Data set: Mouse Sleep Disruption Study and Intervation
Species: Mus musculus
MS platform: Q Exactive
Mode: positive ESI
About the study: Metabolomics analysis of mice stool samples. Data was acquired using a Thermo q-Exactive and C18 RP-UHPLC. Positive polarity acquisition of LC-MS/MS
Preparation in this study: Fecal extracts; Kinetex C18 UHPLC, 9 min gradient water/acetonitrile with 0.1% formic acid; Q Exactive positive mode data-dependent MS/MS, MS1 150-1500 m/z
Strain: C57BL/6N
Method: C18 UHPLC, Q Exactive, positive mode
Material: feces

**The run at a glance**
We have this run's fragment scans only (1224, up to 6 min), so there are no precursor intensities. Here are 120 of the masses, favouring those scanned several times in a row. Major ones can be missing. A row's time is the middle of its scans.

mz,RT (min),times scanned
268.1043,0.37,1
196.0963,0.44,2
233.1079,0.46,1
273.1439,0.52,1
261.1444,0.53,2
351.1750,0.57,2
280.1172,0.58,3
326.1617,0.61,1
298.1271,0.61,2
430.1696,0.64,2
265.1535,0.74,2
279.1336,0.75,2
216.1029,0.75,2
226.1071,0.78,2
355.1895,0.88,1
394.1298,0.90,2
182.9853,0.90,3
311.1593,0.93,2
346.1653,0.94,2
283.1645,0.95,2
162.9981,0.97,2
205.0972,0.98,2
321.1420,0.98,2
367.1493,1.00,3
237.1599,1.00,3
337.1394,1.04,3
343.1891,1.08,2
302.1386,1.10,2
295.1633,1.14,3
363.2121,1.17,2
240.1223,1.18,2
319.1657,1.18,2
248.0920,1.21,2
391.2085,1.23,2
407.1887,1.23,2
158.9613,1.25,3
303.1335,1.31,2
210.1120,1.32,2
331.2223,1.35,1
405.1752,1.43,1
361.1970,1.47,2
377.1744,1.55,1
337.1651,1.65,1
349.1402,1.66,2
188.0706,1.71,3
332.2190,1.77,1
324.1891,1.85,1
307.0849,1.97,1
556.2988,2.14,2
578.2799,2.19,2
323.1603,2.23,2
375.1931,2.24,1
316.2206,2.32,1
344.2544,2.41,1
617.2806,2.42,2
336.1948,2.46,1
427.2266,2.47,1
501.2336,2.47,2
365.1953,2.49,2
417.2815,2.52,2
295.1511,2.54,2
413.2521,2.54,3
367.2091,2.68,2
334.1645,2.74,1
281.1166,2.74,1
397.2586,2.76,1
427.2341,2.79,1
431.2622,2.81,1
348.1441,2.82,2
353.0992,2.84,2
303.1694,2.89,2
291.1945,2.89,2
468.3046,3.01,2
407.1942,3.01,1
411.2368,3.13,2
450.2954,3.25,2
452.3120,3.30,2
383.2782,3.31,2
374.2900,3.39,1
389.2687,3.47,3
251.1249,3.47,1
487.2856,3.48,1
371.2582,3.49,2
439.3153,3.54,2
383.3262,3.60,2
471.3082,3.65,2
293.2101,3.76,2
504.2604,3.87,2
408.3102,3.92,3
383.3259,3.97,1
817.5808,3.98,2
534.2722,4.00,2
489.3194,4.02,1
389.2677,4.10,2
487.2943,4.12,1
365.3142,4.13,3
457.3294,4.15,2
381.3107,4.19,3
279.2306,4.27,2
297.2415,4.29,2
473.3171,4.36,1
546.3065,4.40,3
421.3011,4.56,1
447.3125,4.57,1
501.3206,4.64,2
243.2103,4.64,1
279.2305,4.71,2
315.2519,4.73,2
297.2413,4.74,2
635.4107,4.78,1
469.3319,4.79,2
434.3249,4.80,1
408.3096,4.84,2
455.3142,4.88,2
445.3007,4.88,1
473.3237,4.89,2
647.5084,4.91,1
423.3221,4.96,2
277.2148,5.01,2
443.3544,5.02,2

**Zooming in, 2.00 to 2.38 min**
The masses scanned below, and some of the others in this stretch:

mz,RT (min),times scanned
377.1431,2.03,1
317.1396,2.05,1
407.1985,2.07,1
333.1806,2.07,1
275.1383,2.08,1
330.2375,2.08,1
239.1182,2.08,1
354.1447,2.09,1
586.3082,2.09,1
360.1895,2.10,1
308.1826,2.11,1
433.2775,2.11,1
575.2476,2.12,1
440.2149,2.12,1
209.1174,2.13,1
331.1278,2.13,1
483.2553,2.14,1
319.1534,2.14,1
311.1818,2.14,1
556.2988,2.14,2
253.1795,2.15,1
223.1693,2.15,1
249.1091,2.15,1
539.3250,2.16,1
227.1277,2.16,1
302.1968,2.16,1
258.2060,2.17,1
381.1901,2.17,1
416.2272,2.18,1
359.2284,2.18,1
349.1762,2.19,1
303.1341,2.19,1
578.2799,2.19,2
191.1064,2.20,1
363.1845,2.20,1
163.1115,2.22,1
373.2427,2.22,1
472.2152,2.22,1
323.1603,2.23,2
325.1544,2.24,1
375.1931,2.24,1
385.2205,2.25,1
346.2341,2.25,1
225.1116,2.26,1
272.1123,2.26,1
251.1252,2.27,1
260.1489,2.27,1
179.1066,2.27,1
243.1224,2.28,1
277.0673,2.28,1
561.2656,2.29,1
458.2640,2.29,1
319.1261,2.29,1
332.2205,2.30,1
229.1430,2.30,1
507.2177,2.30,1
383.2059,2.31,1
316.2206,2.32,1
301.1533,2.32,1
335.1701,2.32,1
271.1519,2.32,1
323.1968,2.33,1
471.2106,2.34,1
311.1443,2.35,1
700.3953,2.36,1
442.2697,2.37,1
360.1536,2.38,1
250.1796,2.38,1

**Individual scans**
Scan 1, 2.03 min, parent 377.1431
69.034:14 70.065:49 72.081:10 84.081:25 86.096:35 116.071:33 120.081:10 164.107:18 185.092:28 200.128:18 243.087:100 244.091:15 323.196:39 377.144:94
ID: Likely Riboflavin, Cc1cc2nc3c(=O)[nH]c(=O)nc-3n(CC(O)C(O)C(O)CO)c2cc1C (C17H20N4O6, [M+H]+). Class: Pteridines and derivatives.
Peaks:
  m/z 69.034 C4H5O+
  m/z 70.065 C4H8N+
  m/z 72.081 C4H10N+
  m/z 84.081 C5H10N+
  m/z 86.096 C5H12N+
  m/z 116.071 C5H10NO2+
  m/z 120.081 C8H10N+
  m/z 164.107 C10H14NO+
  m/z 185.092 C8H13N2O3+
  m/z 377.144 C17H21N4O6+ (precursor)
Ranked candidates for C17H20N4O6 [M+H]+:
  Riboflavin, Cc1cc2nc3c(=O)[nH]c(=O)nc-3n(CC(O)C(O)C(O)CO)c2cc1C 81%
  Cc1cc2nc3[nH]c(=O)n(CC(O)C(O)C(O)CO)c(=O)c3nc2cc1C 4%
  something else 15%

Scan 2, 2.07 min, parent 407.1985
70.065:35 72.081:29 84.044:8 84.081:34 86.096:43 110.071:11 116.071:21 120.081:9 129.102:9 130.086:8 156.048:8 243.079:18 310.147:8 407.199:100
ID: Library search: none. Tentative formulas, best first: C21H31N2O4S+ 0.22. Small ions: 120.081 C8H10N+, 116.071 C5H10NO2+, 86.096 C5H12N+, 84.081 C5H10N+, 84.044 C4H6NO+, 72.081 C4H10N+, 70.065 C4H8N+. Commonly read as 120.081 (phenylalanine immonium), 86.096 (leucine or isoleucine immonium), 84.081 (lysine or pipecolate immonium), though other structures fit.

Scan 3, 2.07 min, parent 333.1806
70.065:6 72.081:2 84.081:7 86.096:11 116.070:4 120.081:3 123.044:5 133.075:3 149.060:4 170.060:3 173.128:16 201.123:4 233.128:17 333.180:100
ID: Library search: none. Tentative formulas, best first: C18H25N2O4+ 0.31. Small ions: 133.075 C8H9N2+, 120.081 C8H10N+, 116.070 C5H10NO2+, 86.096 C5H12N+, 84.081 C5H10N+, 72.081 C4H10N+, 70.065 C4H8N+. Commonly read as 120.081 (phenylalanine immonium), 86.096 (leucine or isoleucine immonium), 84.081 (lysine or pipecolate immonium), though other structures fit.

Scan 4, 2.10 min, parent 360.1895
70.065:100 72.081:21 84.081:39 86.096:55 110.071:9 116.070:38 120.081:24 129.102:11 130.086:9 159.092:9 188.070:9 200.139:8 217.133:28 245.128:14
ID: Likely formula C19H25N3O4 ([M+H]+, ion C19H26N3O4+).
Peaks:
  m/z 70.065 C4H8N+
  m/z 72.081 C4H10N+
  m/z 84.081 C5H10N+
  m/z 86.096 C5H12N+
  m/z 110.071 C5H8N3+
  m/z 116.070 C5H10NO2+
  m/z 120.081 C8H10N+
  m/z 129.102 C6H13N2O+
  m/z 159.092 C10H11N2+
  m/z 188.070 C11H10NO2+
  m/z 200.139 C9H18N3O2+
  m/z 217.133 C13H17N2O+
  m/z 245.128 C14H17N2O2+
Ranked candidates for C19H25N3O4 [M+H]+:
  Pro-Phe-Pro, O=C(NC(Cc1ccccc1)C(=O)N1CCCC1C(=O)O)C1CCCN1 49%
  Phe-Pro-Pro, NC(Cc1ccccc1)C(=O)N1CCCC1C(=O)N1CCCC1C(=O)O 6%
  something else 45%

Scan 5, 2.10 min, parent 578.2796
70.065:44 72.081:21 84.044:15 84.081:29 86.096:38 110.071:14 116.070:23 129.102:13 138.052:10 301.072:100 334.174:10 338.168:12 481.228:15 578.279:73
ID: Likely formula C25H41N5O9 ([M+Na]+, ion C25H41N5NaO9+). This scan alone may not settle the call.
Peaks:
  m/z 70.065 C4H8N+
  m/z 72.081 C4H10N+
  m/z 84.044 C4H6NO+
  m/z 84.081 C5H10N+
  m/z 86.096 C5H12N+
  m/z 110.071 C5H8N3+
  m/z 116.070 C5H10NO2+
  m/z 129.102 C6H13N2O+
  m/z 138.052 C5H9NNaO2+
  m/z 578.279 C25H41N5NaO9+ (precursor)

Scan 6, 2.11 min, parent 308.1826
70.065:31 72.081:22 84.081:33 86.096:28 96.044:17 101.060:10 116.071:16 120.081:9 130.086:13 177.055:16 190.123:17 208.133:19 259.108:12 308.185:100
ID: Tentative composition C17H26NO4+. This scan alone may not settle the call.
Peaks:
  m/z 70.065 C4H8N+
  m/z 72.081 C4H10N+
  m/z 84.081 C5H10N+
  m/z 86.096 C5H12N+
  m/z 96.044 C5H6NO+
  m/z 101.060 C5H9O2+
  m/z 116.071 C5H10NO2+
  m/z 120.081 C8H10N+
  m/z 177.055 C10H9O3+
  m/z 190.123 C12H16NO+
  m/z 208.133 C12H18NO2+
  m/z 308.185 C17H26NO4+ (precursor)

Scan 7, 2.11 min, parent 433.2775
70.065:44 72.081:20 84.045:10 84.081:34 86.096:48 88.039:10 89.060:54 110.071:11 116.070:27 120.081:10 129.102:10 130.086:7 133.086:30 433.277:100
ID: Tentative composition C18H37N6O6+. Another ion of the same compound would help confirm this.
Peaks:
  m/z 70.065 C4H8N+
  m/z 72.081 C4H10N+
  m/z 84.045 C4H6NO+
  m/z 84.081 C5H10N+
  m/z 86.096 C5H12N+
  m/z 88.039 C3H6NO2+
  m/z 89.060 C4H9O2+
  m/z 110.071 C5H8N3+
  m/z 116.070 C5H10NO2+
  m/z 120.081 C8H10N+
  m/z 129.102 C6H13N2O+
  m/z 133.086 C6H13O3+
  m/z 433.277 C18H37N6O6+ (precursor)

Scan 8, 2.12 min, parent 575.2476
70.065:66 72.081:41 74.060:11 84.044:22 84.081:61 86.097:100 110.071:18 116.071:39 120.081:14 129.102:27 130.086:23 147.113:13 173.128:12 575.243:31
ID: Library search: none. Formula: undetermined. Small ions: 120.081 C8H10N+, 116.071 C5H10NO2+, 86.097 C5H12N+, 84.081 C5H10N+, 84.044 C4H6NO+, 74.060 C3H8NO+, 72.081 C4H10N+, 70.065 C4H8N+. Commonly read as 86.097 (leucine or isoleucine immonium), 84.081 (lysine or pipecolate immonium), 84.044 (glutamate or glutamine fragment), though other structures fit.

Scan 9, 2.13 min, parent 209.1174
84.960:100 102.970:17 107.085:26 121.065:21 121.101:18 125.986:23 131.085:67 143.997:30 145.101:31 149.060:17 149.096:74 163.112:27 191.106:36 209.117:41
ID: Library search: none. Formula: undetermined. Mass differences fit H2O to 191.106, CH2O2 to 163.112, C2H4O2 to 149.096, CH2O2 + H2O to 145.101. Small ions: 145.101 C11H13+, 131.085 C10H11+, 121.101 C9H13+, 107.085 C8H11+.

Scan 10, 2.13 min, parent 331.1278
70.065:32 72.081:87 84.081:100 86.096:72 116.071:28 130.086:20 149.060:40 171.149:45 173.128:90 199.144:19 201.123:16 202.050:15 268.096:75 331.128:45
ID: Tentative composition C17H19N2O5+. Another ion of the same compound would help confirm this.
Peaks:
  m/z 70.065 C4H8N+
  m/z 72.081 C4H10N+
  m/z 84.081 C5H10N+
  m/z 86.096 C5H12N+
  m/z 116.071 C5H10NO2+
  m/z 149.060 C9H9O2+
  m/z 202.050 C11H8NO3+
  m/z 268.096 C16H14NO3+
  m/z 331.128 C17H19N2O5+ (precursor)

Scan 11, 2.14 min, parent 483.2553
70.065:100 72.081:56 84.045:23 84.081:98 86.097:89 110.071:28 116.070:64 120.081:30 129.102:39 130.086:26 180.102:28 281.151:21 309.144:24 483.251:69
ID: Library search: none. Formula: undetermined. Small ions: 120.081 C8H10N+, 116.070 C5H10NO2+, 86.097 C5H12N+, 84.081 C5H10N+, 84.045 C4H6NO+, 72.081 C4H10N+, 70.065 C4H8N+. Commonly read as 120.081 (phenylalanine immonium), 86.097 (leucine or isoleucine immonium), 84.081 (lysine or pipecolate immonium), though other structures fit.

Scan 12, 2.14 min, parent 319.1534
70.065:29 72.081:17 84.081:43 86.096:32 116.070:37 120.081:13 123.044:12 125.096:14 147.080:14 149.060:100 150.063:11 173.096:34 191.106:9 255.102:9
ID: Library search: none. Formula: undetermined. Mass differences fit C6H10O4 to 173.096. Small ions: 120.081 C8H10N+, 116.070 C5H10NO2+, 86.096 C5H12N+, 84.081 C5H10N+, 72.081 C4H10N+, 70.065 C4H8N+. Commonly read as 86.096 (leucine or isoleucine immonium), 84.081 (lysine or pipecolate immonium), 70.065 (proline immonium), though other structures fit.

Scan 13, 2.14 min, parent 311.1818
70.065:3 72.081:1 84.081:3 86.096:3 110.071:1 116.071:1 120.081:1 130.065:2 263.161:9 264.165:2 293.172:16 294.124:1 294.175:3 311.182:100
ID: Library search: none. Tentative formulas, best first: C12H27N2O7+ 0.16. Mass differences fit H2O to 293.172. Small ions: 116.071 C5H10NO2+, 86.096 C5H12N+, 84.081 C5H10N+, 72.081 C4H10N+, 70.065 C4H8N+. Commonly read as 86.096 (leucine or isoleucine immonium), 84.081 (lysine or pipecolate immonium), 70.065 (proline immonium), though other structures fit.

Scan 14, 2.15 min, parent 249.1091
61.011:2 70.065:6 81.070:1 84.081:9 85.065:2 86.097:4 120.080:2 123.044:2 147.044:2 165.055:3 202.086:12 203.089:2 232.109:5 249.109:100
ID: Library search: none. Formula: undetermined. Small ions: 120.080 C8H10N+, 86.097 C5H12N+, 84.081 C5H10N+, 81.070 C6H9+, 70.065 C4H8N+. Commonly read as 120.080 (phenylalanine immonium), 86.097 (leucine or isoleucine immonium), 84.081 (lysine or pipecolate immonium), though other structures fit.

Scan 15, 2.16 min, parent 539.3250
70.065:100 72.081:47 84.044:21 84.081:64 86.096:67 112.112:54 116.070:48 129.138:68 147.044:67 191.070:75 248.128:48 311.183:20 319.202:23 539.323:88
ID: Likely formula C30H42N4O5 ([M+H]+, ion C30H43N4O5+). This scan alone may not settle the call.
Peaks:
  m/z 70.065 C4H8N+
  m/z 72.081 C4H10N+
  m/z 84.044 C4H6NO+
  m/z 84.081 C5H10N+
  m/z 86.096 C5H12N+
  m/z 112.112 C7H14N+
  m/z 116.070 C5H10NO2+
  m/z 129.138 C7H17N2+
  m/z 147.044 C9H7O2+
  m/z 191.070 C11H11O3+
  m/z 248.128 C14H18NO3+
  m/z 319.202 C18H27N2O3+
  m/z 539.323 C30H43N4O5+ (precursor)

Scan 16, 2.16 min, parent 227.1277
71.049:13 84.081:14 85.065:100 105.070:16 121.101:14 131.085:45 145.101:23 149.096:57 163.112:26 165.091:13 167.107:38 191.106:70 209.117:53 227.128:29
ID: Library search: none. Formula: undetermined. Mass differences fit H2O to 209.117, 2 H2O to 191.106, C2H4O2 to 167.107, CH2O2 + H2O to 163.112. Small ions: 121.101 C9H13+, 105.070 C8H9+, 84.081 C5H10N+.

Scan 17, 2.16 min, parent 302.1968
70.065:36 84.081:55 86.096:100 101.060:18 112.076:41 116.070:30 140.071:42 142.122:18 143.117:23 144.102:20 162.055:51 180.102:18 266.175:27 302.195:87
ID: Likely formula C15H27NO5 ([M+H]+, ion C15H28NO5+). This scan alone may not settle the call.
Peaks:
  m/z 70.065 C4H8N+
  m/z 84.081 C5H10N+
  m/z 86.096 C5H12N+
  m/z 101.060 C5H9O2+
  m/z 112.076 C6H10NO+
  m/z 116.070 C5H10NO2+
  m/z 140.071 C7H10NO2+
  m/z 142.122 C8H16NO+
  m/z 144.102 C7H14NO2+
  m/z 162.055 C9H8NO2+
  m/z 266.175 C15H24NO3+
  m/z 302.195 C15H28NO5+ (precursor)

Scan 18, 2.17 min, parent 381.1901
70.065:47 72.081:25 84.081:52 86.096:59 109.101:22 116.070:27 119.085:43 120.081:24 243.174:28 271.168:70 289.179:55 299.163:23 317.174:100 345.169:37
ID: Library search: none. Tentative formulas, best first: C21H25N4O3+ 0.21. Mass differences fit 2 H2O to 345.169, CH2O2 + H2O to 317.174. Small ions: 120.081 C8H10N+, 119.085 C9H11+, 116.070 C5H10NO2+, 109.101 C8H13+, 86.096 C5H12N+, 84.081 C5H10N+, 72.081 C4H10N+, 70.065 C4H8N+. Commonly read as 120.081 (phenylalanine immonium), 86.096 (leucine or isoleucine immonium), 84.081 (lysine or pipecolate immonium), though other structures fit.

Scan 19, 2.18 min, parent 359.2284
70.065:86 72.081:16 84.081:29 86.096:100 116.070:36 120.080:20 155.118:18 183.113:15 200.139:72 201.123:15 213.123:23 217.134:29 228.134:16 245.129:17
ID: [M+H]+ of C16H30N4O5; a weak lead is Asn-Leu-Ile, CCC(C)C(NC(=O)C(CC(C)C)NC(=O)C(N)CC(N)=O)C(=O)O or something close to it. Class: Polypeptides.
Peaks:
  m/z 70.065 C4H8N+
  m/z 72.081 C4H10N+
  m/z 84.081 C5H10N+
  m/z 86.096 C5H12N+
  m/z 116.070 C5H10NO2+
  m/z 120.080 C8H10N+
  m/z 155.118 C8H15N2O+
  m/z 183.113 C9H15N2O2+
  m/z 200.139 C9H18N3O2+
  m/z 201.123 C9H17N2O3+
  m/z 213.123 C10H17N2O3+
  m/z 217.134 C13H17N2O+
  m/z 228.134 C10H18N3O3+
  m/z 245.129 C14H17N2O2+

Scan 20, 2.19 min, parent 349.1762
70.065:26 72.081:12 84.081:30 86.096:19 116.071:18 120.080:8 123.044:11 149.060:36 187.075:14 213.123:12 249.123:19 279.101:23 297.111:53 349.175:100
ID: Tentative composition C18H25N2O5+. This scan alone may not settle the call.
Peaks:
  m/z 70.065 C4H8N+
  m/z 72.081 C4H10N+
  m/z 84.081 C5H10N+
  m/z 86.096 C5H12N+
  m/z 116.071 C5H10NO2+
  m/z 120.080 C8H10N+
  m/z 123.044 C7H7O2+
  m/z 149.060 C9H9O2+
  m/z 187.075 C12H11O2+
  m/z 213.123 C10H17N2O3+
  m/z 249.123 C13H17N2O3+
  m/z 349.175 C18H25N2O5+ (precursor)

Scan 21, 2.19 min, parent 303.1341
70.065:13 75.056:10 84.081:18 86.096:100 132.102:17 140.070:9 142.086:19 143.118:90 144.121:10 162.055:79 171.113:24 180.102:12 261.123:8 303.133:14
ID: Likely formula C16H18N2O4 ([M+H]+, ion C16H19N2O4+).
Peaks:
  m/z 70.065 C4H8N+
  m/z 75.056 C2H7N2O+
  m/z 84.081 C5H10N+
  m/z 86.096 C5H12N+
  m/z 132.102 C6H14NO2+
  m/z 140.070 C7H10NO2+
  m/z 142.086 C7H12NO2+
  m/z 162.055 C9H8NO2+
  m/z 171.113 C8H15N2O2+
  m/z 180.102 C10H14NO2+
  m/z 261.123 C14H17N2O3+
  m/z 303.133 C16H19N2O4+ (precursor)

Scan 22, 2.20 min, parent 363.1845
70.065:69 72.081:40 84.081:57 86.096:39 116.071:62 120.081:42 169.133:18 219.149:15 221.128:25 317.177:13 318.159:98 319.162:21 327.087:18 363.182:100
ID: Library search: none. Tentative formulas, best first: C20H28ClN2O2+ 0.11. Small ions: 120.081 C8H10N+, 116.071 C5H10NO2+, 86.096 C5H12N+, 84.081 C5H10N+, 72.081 C4H10N+, 70.065 C4H8N+. Commonly read as 120.081 (phenylalanine immonium), 86.096 (leucine or isoleucine immonium), 84.081 (lysine or pipecolate immonium), though other structures fit.

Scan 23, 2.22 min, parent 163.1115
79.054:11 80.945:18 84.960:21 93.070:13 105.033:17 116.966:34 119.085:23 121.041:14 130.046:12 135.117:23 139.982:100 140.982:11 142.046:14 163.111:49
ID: Tentative composition C11H15O+. Some main peaks are unassigned, so the spectrum may be mixed.

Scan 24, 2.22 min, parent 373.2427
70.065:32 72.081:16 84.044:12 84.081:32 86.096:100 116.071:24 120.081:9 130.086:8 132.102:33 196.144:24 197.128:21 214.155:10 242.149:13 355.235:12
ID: [M+H]+ of C17H32N4O5; a weak lead is Gln-Leu-Ile, CCC(C)C(NC(=O)C(CC(C)C)NC(=O)C(N)CCC(N)=O)C(=O)O or something close to it.
Peaks:
  m/z 70.065 C4H8N+
  m/z 72.081 C4H10N+
  m/z 84.044 C4H6NO+
  m/z 84.081 C5H10N+
  m/z 86.096 C5H12N+
  m/z 116.071 C5H10NO2+
  m/z 120.081 C8H10N+
  m/z 132.102 C6H14NO2+
  m/z 196.144 C10H18N3O+
  m/z 197.128 C10H17N2O2+
  m/z 214.155 C10H20N3O2+
  m/z 242.149 C11H20N3O3+
  m/z 355.235 C17H31N4O4+

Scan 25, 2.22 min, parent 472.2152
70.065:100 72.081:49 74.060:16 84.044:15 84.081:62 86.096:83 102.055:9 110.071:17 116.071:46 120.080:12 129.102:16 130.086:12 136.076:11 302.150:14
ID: Likely formula C21H31N5O6 ([M+Na]+, ion C21H31N5NaO6+). Another ion of the same compound would help confirm this.
Peaks:
  m/z 70.065 C4H8N+
  m/z 72.081 C4H10N+
  m/z 74.060 C3H8NO+
  m/z 84.044 C4H6NO+
  m/z 84.081 C5H10N+
  m/z 86.096 C5H12N+
  m/z 102.055 C4H8NO2+
  m/z 110.071 C5H8N3+
  m/z 116.071 C5H10NO2+
  m/z 120.080 C8H10N+
  m/z 129.102 C6H13N2O+
  m/z 136.076 C8H10NO+

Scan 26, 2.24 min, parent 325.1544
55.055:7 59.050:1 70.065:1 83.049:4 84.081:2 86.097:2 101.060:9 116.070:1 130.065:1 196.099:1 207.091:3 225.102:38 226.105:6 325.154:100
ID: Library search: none. Tentative formulas, best first: C19H21N2O3+ 0.88. Top candidate: [M+H]+ of C19H20N2O3. Assuming C19H21N2O3+: fragments: 225.102 C14H13N2O+, 207.091 C14H11N2+, 101.060 C5H9O2+, 86.097 C5H12N+, 84.081 C5H10N+, 83.049 C5H7O+, 55.055 C4H7+.

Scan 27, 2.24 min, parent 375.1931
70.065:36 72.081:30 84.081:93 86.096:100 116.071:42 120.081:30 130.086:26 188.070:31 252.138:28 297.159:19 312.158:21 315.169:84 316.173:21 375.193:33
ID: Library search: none. Formula: undetermined. Small ions: 120.081 C8H10N+, 116.071 C5H10NO2+, 86.096 C5H12N+, 84.081 C5H10N+, 72.081 C4H10N+, 70.065 C4H8N+. Commonly read as 120.081 (phenylalanine immonium), 86.096 (leucine or isoleucine immonium), 84.081 (lysine or pipecolate immonium), though other structures fit.

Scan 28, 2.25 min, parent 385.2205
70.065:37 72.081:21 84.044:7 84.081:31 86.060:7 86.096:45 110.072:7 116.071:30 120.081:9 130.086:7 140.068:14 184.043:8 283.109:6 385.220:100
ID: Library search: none. Formula: undetermined. Small ions: 120.081 C8H10N+, 116.071 C5H10NO2+, 86.096 C5H12N+, 86.060 C4H8NO+, 84.081 C5H10N+, 84.044 C4H6NO+, 72.081 C4H10N+, 70.065 C4H8N+. Commonly read as 120.081 (phenylalanine immonium), 86.096 (leucine or isoleucine immonium), 84.081 (lysine or pipecolate immonium), though other structures fit.

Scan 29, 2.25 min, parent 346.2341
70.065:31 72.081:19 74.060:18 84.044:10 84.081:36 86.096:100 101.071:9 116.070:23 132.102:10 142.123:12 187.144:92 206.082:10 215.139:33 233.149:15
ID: Likely formula C16H31N3O5 ([M+H]+, ion C16H32N3O5+). Class: Polypeptides.
Peaks:
  m/z 70.065 C4H8N+
  m/z 72.081 C4H10N+
  m/z 74.060 C3H8NO+
  m/z 84.044 C4H6NO+
  m/z 84.081 C5H10N+
  m/z 86.096 C5H12N+
  m/z 101.071 C4H9N2O+
  m/z 116.070 C5H10NO2+
  m/z 132.102 C6H14NO2+
  m/z 142.123 C8H16NO+
  m/z 187.144 C9H19N2O2+
  m/z 215.139 C10H19N2O3+
  m/z 233.149 C10H21N2O4+
Ranked candidates for C16H31N3O5 [M+H]+:
  Thr-Ile-Ile, CCC(C)C(NC(=O)C(NC(=O)C(N)C(C)O)C(C)CC)C(=O)O 18%
  Thr-Leu-Ile, CCC(C)C(NC(=O)C(CC(C)C)NC(=O)C(N)C(C)O)C(=O)O 5%
  Thr-Ile-Leu, CCC(C)C(NC(=O)C(N)C(C)O)C(=O)NC(CC(C)C)C(=O)O 4%
  something else 73%

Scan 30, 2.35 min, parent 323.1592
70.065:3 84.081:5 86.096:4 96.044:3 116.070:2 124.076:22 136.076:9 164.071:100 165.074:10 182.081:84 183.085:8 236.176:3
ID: Tentative composition C16H23N2O5+.
Peaks:
  m/z 84.081 C5H10N+
  m/z 124.076 C7H10NO+
  m/z 136.076 C8H10NO+
  m/z 164.071 C9H10NO2+
  m/z 182.081 C9H12NO3+

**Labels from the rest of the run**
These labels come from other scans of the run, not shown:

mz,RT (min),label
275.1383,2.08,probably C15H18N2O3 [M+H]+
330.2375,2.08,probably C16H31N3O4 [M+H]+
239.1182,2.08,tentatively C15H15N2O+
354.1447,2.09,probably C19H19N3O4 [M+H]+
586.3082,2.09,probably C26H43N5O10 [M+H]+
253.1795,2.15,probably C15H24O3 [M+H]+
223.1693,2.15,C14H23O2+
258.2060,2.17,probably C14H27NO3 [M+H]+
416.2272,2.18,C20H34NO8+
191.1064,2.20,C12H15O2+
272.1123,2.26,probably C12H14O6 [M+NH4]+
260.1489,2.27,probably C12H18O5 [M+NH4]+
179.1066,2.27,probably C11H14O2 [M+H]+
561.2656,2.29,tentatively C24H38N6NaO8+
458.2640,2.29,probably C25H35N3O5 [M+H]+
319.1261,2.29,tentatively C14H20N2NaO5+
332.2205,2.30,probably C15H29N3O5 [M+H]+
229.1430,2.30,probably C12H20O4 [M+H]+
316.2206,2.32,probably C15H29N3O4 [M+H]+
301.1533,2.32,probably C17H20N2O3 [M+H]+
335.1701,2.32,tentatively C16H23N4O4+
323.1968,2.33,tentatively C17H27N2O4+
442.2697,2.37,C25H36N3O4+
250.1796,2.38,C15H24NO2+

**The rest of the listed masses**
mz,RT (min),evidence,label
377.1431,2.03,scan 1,"likely Riboflavin, C17H20N4O6 [M+H]+"
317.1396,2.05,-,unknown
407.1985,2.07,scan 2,unknown
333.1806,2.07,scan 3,unknown
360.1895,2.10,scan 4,probably C19H25N3O4 [M+H]+
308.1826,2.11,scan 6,tentatively C17H26NO4+
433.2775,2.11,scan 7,tentatively C18H37N6O6+
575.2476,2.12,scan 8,unknown
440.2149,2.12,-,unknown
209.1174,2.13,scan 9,unknown
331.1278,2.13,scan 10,tentatively C17H19N2O5+
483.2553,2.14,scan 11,unknown
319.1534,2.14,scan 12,unknown
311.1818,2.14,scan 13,unknown
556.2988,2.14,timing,probably [M+H]+ of the molecule that gives 578.2799 (C25H41N5O9)
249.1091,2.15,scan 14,unknown
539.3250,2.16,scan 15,probably C30H42N4O5 [M+H]+
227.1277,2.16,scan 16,unknown
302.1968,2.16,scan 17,probably C15H27NO5 [M+H]+
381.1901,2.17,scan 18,unknown
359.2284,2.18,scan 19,"tentatively Asn-Leu-Ile or an isomer, C16H30N4O5 [M+H]+"
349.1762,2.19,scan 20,tentatively C18H25N2O5+
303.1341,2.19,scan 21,probably C16H18N2O4 [M+H]+
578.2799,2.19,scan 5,probably C25H41N5O9 [M+Na]+
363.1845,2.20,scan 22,unknown
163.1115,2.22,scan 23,tentatively C11H15O+ (the spectrum may be mixed)
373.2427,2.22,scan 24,"tentatively Gln-Leu-Ile or an isomer, C17H32N4O5 [M+H]+"
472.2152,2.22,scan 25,probably C21H31N5O6 [M+Na]+
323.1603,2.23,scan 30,tentatively C16H23N2O5+
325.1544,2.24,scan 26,unknown
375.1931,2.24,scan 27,unknown
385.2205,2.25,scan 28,unknown
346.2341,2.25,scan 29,probably C16H31N3O5 [M+H]+
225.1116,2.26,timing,probably [M+H-H2O]+ of the molecule that gives 260.1489 (C12H18O5)
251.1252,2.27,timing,probably [M+Na]+ of the molecule that gives 229.1430 (C12H20O4)
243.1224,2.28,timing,probably [M+H]+ of the molecule that gives 260.1489 (C12H18O5)
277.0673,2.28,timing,probably [M+Na]+ of the molecule that gives 272.1123 (C12H14O6)
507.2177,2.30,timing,probably [2M+Na]+ of the molecule that gives 260.1489 (C12H18O5)
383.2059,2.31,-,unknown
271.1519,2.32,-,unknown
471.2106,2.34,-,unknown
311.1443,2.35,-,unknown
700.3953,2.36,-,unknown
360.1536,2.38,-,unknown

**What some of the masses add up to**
- At 2.19 min, 2 masses probably come from one molecule, C25H41N5O9: 578.2799 [M+Na]+ and 556.2988 [M+H]+.
- At 2.26 min, 2 masses probably come from one molecule, C12H14O6: 272.1123 [M+NH4]+ and 277.0673 [M+Na]+.
- At 2.27 min, 4 masses probably come from one molecule, C12H18O5: 260.1489 [M+NH4]+, 243.1224 [M+H]+, 225.1116 [M+H-H2O]+ and 507.2177 [2M+Na]+.
- At 2.30 min, 2 masses probably come from one molecule, C12H20O4: 229.1430 [M+H]+ and 251.1252 [M+Na]+.